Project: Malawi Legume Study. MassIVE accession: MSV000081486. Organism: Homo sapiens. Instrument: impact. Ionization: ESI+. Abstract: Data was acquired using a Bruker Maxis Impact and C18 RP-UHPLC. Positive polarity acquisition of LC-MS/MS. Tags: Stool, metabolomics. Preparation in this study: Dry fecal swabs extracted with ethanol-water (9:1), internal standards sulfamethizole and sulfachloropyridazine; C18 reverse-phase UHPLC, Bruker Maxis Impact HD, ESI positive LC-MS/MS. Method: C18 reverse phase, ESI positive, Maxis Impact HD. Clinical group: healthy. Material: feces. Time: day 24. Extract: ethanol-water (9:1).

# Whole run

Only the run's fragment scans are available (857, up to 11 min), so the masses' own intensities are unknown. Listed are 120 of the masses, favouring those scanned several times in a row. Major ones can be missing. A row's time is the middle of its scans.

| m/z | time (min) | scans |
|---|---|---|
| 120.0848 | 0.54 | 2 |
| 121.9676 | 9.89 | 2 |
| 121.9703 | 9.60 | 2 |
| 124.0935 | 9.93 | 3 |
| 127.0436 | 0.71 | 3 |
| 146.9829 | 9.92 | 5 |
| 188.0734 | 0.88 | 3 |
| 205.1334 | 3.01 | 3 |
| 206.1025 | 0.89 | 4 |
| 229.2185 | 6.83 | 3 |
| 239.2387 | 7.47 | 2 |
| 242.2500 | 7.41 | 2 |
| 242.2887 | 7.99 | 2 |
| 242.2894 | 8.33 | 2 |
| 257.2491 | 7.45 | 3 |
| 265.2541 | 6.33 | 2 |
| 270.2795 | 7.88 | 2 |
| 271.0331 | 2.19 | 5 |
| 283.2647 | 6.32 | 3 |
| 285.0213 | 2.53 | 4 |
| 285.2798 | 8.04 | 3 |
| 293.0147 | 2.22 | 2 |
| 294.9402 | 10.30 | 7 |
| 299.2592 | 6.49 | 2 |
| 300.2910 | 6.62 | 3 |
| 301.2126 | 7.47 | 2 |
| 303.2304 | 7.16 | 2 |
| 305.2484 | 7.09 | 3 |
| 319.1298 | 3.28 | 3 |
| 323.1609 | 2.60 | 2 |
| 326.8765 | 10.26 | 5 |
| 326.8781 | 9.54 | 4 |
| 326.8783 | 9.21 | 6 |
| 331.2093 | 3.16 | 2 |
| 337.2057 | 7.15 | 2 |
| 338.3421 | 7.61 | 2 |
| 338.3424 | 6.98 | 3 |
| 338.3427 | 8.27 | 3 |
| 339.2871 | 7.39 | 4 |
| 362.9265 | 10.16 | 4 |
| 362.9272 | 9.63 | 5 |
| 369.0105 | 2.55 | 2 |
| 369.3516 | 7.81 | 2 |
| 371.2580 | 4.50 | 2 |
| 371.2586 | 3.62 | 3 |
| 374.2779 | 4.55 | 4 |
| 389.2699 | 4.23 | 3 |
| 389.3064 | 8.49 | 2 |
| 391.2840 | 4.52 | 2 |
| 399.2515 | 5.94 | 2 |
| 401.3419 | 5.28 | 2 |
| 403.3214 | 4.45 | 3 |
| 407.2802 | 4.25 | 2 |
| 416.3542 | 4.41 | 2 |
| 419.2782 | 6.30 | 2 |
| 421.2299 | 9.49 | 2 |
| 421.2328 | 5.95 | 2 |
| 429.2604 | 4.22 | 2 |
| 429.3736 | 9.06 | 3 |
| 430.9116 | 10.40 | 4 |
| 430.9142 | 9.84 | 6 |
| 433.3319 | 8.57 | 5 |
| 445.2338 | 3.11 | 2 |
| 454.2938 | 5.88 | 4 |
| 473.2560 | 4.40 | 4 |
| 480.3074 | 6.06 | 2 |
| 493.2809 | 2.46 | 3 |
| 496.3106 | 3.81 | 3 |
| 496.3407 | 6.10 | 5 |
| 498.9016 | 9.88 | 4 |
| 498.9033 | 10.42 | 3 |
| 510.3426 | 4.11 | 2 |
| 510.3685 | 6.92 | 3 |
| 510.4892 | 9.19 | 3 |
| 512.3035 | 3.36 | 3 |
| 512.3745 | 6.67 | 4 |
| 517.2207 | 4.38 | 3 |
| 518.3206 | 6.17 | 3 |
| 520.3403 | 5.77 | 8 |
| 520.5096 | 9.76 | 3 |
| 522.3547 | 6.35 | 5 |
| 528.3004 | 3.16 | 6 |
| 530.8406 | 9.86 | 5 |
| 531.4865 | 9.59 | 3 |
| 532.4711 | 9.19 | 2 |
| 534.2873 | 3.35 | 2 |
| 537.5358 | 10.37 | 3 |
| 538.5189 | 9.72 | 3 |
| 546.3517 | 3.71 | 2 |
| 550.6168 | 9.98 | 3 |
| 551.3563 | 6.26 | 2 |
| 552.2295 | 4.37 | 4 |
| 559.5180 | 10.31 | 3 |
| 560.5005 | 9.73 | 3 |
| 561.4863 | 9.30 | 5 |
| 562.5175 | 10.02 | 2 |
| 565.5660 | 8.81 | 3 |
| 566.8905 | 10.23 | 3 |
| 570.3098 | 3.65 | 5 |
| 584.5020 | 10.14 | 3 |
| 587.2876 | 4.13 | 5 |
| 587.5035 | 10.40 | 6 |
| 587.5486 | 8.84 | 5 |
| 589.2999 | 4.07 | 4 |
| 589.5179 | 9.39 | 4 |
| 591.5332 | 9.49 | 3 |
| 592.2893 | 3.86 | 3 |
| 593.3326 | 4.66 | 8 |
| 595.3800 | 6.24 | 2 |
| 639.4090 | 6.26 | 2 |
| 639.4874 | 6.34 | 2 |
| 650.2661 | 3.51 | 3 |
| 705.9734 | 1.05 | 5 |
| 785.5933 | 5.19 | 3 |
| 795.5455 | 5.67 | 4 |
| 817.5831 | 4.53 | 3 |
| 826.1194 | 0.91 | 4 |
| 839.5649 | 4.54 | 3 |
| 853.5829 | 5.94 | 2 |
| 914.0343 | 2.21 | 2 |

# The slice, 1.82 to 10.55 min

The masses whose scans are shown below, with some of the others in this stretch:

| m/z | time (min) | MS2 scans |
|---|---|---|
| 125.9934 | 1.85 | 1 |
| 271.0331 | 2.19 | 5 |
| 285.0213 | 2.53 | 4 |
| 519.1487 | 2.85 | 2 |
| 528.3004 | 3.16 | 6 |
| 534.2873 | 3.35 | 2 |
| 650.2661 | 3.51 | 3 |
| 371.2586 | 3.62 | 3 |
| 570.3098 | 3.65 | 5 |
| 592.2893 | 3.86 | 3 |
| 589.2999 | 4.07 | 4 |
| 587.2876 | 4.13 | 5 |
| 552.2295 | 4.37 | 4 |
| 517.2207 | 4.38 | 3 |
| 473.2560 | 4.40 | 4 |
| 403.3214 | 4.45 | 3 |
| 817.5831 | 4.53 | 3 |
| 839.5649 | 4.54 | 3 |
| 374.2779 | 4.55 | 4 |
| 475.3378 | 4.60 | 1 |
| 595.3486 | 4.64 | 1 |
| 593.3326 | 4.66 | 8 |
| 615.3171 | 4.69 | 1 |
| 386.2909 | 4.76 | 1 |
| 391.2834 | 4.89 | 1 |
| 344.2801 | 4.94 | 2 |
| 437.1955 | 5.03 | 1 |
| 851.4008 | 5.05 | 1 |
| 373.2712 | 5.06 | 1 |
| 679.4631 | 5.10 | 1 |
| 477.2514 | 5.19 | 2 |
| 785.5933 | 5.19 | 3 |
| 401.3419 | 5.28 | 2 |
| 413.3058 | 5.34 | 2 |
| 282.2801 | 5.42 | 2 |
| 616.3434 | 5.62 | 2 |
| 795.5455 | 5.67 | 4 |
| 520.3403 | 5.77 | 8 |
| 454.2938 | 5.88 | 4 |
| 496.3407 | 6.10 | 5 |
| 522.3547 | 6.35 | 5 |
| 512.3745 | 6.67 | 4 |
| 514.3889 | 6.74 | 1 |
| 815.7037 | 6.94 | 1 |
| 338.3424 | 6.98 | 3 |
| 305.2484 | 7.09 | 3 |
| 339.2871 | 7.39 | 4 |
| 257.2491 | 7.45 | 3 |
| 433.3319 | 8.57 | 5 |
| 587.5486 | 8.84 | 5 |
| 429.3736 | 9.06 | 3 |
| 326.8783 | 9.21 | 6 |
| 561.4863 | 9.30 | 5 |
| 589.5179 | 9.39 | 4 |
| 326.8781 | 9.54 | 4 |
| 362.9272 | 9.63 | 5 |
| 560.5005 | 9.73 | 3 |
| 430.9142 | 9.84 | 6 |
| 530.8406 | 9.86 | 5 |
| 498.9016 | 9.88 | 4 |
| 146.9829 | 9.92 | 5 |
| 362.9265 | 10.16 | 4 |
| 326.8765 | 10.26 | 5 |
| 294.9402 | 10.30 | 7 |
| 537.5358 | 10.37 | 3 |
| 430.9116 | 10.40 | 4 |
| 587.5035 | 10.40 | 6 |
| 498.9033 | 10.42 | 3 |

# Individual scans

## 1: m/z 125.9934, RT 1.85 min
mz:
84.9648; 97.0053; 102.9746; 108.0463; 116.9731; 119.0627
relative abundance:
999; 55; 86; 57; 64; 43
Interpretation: Likely inorganic or metal-containing ion. Estimated probability 0.80.

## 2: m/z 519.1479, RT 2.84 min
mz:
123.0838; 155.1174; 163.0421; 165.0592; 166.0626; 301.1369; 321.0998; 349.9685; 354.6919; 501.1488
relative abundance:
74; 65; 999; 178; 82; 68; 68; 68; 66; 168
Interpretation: Ion formula probably C25H27O12+. A better scan would help confirm this. Some main peaks are unassigned, so the spectrum may be mixed.

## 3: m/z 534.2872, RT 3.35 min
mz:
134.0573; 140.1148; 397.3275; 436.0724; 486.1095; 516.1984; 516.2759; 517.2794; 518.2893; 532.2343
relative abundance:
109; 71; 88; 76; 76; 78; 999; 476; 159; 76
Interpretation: Ion formula probably C27H45NNaO6S+. This ion alone may not settle the call. Estimated probability 0.74.
Peak formulas, by exact mass:
- 134.0573 C6H9NNaO+
- 516.2759 C27H43NNaO5S+ (loss of H2O)

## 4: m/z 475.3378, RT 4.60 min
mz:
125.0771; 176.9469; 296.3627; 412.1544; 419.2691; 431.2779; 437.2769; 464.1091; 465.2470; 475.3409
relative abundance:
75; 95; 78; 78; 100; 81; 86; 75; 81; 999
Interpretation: Ion formula probably C27H48NaO5+. This ion alone may not settle the call.

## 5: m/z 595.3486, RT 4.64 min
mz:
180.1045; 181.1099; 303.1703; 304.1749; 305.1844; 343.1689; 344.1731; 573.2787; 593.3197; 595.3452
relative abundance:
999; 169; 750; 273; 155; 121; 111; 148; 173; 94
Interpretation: Ion formula probably C33H47N4O6+.

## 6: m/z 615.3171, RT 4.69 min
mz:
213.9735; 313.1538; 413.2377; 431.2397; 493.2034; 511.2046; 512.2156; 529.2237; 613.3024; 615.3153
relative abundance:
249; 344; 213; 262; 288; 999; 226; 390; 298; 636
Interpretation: C33H44N4NaO6+; most likely C33H44N4O6 as [M+Na]+. No structure assigned. A better scan would help confirm this. Estimated probability 0.71.
Structure candidates for C33H44N4O6 [M+Na]+, most likely first:
- Urobilinogen, CCC1=C(C)C(Cc2[nH]c(Cc3[nH]c(CC4NC(=O)C(C)=C4CC)c(C)c3CCC(=O)O)c(CCC(=O)O)c2C)NC1=O (29%)
- something else (71%)
Peak formulas, by exact mass:
- 493.2034 C24H30N4NaO6+
- 512.2156 C28H31N3NaO5+
- 615.3153 precursor

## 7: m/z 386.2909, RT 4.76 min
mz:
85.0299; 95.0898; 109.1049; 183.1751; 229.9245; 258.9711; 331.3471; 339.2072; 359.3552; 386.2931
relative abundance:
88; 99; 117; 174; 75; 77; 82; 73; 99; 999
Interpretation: Ion formula probably C21H40NO5+.

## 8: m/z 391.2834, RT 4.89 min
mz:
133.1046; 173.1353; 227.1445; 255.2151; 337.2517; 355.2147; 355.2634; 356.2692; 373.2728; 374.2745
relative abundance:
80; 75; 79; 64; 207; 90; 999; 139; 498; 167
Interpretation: Ion formula C24H39O4+; adduct and structure open. Estimated probability 0.98. Class: Steroids and steroid derivatives. A better scan would help confirm this.
Structure candidates for C24H38O4 [M+H]+, most likely first:
- 3a,7k-chenodeoxy-cholic-acid, CC(CCC(=O)O)C1CCC2C3C(=O)CC4CC(O)CCC4(C)C3CCC12C (6%)
- 3beta-Hydroxy-11-oxo-5beta-cholan-24-oic Acid, CC(CCC(=O)O)C1CCC2C3CCC4CC(O)CCC4(C)C3C(=O)CC12C (4%)
- CC(CCC(=O)O)C1CCC2C3CC(=O)C4CC(O)CCC4(C)C3CCC12C (3%)
- something else (87%)
Peak formulas, by exact mass:
- 337.2517 C24H33O+ (loss of 3 H2O)
- 355.2634 C24H35O2+ (loss of 2 H2O)
- 373.2728 C24H37O3+ (loss of H2O)

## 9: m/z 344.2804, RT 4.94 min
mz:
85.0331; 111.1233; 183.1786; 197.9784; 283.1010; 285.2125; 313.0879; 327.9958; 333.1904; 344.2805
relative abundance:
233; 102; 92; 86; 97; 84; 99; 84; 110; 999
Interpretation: Ion formula probably C19H38NO4+.

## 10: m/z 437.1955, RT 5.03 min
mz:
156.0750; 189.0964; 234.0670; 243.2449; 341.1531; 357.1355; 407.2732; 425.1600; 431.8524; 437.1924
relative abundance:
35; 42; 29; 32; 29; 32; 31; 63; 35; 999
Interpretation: Ion formula probably C24H30NaO6+. This ion alone may not settle the call.

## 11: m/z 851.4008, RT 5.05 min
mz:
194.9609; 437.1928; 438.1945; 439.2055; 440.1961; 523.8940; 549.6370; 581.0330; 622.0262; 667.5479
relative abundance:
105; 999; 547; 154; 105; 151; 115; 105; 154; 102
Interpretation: Ion formula probably C48H60NaO12+. A better scan would help confirm this. Estimated probability 0.88.

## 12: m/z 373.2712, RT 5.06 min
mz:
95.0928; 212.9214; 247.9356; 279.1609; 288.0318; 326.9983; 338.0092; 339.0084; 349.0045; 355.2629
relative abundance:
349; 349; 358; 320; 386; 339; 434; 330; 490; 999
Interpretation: Ion formula C24H37O3+; adduct and structure open. A better scan would help confirm this. Some main peaks are unassigned, so the spectrum may be mixed.

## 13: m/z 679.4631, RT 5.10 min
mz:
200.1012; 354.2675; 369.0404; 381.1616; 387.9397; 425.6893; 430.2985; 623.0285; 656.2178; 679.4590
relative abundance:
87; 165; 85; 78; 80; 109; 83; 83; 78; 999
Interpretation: Ion formula probably C33H68NaO12+. This ion alone may not settle the call.

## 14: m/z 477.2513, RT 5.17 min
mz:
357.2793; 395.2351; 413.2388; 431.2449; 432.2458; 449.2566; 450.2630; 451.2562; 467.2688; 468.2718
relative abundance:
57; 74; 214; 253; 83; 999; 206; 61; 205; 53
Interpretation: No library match. Formula candidates: C25H38N2O5P+, score 0.32. Neutral losses: CO to 449.2566, CH2O2 to 431.2449.

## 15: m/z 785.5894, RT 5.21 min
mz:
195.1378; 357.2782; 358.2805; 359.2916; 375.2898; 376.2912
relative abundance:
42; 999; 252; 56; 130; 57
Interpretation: Ion formula C48H81O8+; adduct and structure open. A better scan would help confirm this. Estimated probability 0.97.
Peak formulas, by exact mass:
- 195.1378 C12H19O2+
- 357.2782 C24H37O2+
- 375.2898 C24H39O3+

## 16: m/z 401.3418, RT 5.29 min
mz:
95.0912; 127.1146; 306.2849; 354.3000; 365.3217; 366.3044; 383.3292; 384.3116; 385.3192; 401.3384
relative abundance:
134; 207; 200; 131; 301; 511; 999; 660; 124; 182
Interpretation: Ion formula probably C27H45O2+.

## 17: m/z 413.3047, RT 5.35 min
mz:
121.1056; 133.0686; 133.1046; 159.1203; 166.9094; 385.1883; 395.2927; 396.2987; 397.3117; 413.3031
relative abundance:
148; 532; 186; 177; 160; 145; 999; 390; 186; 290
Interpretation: Ion formula C27H41O3+; adduct and structure open. Some main peaks are unassigned, so the spectrum may be mixed.

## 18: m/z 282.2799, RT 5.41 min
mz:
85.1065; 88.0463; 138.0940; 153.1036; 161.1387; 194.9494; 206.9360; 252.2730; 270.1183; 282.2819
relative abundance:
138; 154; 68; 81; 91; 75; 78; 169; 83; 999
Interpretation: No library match. No confident formula.

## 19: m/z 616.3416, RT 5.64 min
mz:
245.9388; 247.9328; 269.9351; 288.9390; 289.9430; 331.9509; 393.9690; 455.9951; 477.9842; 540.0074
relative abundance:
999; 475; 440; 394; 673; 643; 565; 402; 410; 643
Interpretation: Ion formula probably C27H55NO12P+. A better scan would help confirm this. Some main peaks are unassigned, so the spectrum may be mixed.

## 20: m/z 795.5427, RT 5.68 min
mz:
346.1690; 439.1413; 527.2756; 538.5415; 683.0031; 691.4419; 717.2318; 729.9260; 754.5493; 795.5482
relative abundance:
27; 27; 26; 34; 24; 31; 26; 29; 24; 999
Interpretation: Ion formula probably C39H80NaO14+. This ion alone may not settle the call.

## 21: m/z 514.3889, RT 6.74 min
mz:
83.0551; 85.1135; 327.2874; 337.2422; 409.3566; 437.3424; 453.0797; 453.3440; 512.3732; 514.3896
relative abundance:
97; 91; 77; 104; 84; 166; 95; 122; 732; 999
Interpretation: Ion formula probably C32H52NO4+.

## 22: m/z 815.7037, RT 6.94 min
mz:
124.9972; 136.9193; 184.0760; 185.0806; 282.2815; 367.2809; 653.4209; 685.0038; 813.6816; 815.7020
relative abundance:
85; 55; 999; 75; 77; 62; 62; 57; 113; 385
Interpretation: C47H96N2O6P+; most likely C47H95N2O6P as [M+H]+. No structure assigned. Estimated probability 0.85. Class: Sphingolipids.
Peak formulas, by exact mass:
- 124.9972 C4HN2O3+
- 184.0760 C12H10NO+
- 282.2815 C18H36NO+
- 815.7020 precursor

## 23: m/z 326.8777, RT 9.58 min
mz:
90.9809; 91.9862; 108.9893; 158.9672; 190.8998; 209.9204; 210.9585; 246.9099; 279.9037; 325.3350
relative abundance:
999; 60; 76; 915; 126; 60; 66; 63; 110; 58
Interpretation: Likely inorganic or metal-containing ion. Estimated probability 0.80.

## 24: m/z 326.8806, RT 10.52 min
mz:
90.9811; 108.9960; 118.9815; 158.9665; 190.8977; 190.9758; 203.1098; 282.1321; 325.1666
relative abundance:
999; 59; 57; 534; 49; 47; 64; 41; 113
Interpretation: Likely inorganic or metal-containing ion. A better scan would help confirm this. Estimated probability 0.50.

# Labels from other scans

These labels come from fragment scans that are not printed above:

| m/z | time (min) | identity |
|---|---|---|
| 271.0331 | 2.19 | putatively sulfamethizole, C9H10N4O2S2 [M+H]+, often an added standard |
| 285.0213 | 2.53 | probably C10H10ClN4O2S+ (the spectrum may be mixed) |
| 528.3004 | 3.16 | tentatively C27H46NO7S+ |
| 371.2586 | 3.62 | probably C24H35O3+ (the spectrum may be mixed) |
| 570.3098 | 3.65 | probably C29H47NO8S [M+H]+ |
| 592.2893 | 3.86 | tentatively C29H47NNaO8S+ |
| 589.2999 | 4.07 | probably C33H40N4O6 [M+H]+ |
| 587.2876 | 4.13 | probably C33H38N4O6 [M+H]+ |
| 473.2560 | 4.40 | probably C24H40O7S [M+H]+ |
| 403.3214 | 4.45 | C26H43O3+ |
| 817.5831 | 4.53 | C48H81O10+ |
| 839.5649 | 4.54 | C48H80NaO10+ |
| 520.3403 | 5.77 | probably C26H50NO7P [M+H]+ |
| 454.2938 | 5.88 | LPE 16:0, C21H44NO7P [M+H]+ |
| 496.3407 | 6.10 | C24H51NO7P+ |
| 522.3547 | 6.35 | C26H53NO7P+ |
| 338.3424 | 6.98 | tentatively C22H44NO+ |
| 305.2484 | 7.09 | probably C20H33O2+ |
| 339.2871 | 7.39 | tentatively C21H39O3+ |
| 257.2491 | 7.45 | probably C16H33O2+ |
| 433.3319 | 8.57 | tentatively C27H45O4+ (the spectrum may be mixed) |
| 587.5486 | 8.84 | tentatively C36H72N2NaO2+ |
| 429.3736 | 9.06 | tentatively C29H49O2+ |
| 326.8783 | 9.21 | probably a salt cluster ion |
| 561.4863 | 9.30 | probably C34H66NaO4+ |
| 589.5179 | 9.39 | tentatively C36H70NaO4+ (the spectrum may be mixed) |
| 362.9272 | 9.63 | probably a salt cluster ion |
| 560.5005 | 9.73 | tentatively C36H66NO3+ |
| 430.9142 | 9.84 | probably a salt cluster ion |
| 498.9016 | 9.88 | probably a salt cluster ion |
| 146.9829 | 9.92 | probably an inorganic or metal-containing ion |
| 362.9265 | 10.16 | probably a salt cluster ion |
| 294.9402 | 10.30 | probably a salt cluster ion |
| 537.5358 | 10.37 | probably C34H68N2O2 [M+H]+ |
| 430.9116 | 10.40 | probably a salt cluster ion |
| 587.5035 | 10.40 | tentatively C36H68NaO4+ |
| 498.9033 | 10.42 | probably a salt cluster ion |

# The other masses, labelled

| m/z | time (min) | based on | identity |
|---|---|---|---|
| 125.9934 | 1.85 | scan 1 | probably an inorganic or metal-containing ion |
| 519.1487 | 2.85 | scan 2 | tentatively C25H27O12+ (the spectrum may be mixed) |
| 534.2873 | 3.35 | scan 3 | tentatively C27H45NNaO6S+ |
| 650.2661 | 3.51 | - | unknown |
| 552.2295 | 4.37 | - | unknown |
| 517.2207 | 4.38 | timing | probably [M+2Na-H]+ of the molecule that gives 473.2560 (C24H40O7S) |
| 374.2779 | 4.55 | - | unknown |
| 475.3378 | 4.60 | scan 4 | tentatively C27H48NaO5+ |
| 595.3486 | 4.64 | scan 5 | tentatively C33H47N4O6+ |
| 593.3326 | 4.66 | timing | probably [M+H]+ of the molecule that gives 615.3171 (C33H44N4O6) |
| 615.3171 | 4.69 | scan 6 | probably C33H44N4O6 [M+Na]+ |
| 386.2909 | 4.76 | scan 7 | tentatively C21H40NO5+ |
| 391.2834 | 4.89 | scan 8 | probably C24H39O4+ |
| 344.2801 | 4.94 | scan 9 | tentatively C19H38NO4+ |
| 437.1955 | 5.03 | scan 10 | tentatively C24H30NaO6+ |
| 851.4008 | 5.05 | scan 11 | tentatively C48H60NaO12+ |
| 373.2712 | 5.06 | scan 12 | probably C24H37O3+ (the spectrum may be mixed) |
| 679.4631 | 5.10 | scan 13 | tentatively C33H68NaO12+ |
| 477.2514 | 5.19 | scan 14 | unknown |
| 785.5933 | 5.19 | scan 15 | probably C48H81O8+ |
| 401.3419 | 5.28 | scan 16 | tentatively C27H45O2+ |
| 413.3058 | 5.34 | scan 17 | probably C27H41O3+ (the spectrum may be mixed) |
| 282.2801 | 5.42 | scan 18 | unknown |
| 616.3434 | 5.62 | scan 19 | tentatively C27H55NO12P+ (the spectrum may be mixed) |
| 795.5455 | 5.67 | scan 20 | tentatively C39H80NaO14+ |
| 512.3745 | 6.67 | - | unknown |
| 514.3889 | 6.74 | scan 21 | tentatively C32H52NO4+ |
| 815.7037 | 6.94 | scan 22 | probably C47H95N2O6P [M+H]+ |
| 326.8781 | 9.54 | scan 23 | probably an inorganic or metal-containing ion |
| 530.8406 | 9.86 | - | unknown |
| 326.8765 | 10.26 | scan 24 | probably an inorganic or metal-containing ion |

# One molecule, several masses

- At 4.40 min, 2 masses probably come from one molecule, C24H40O7S: 473.2560 [M+H]+ and 517.2207 [M+2Na-H]+.
- At 4.69 min, 2 masses probably come from one molecule, C33H44N4O6: 615.3171 [M+Na]+ and 593.3326 [M+H]+.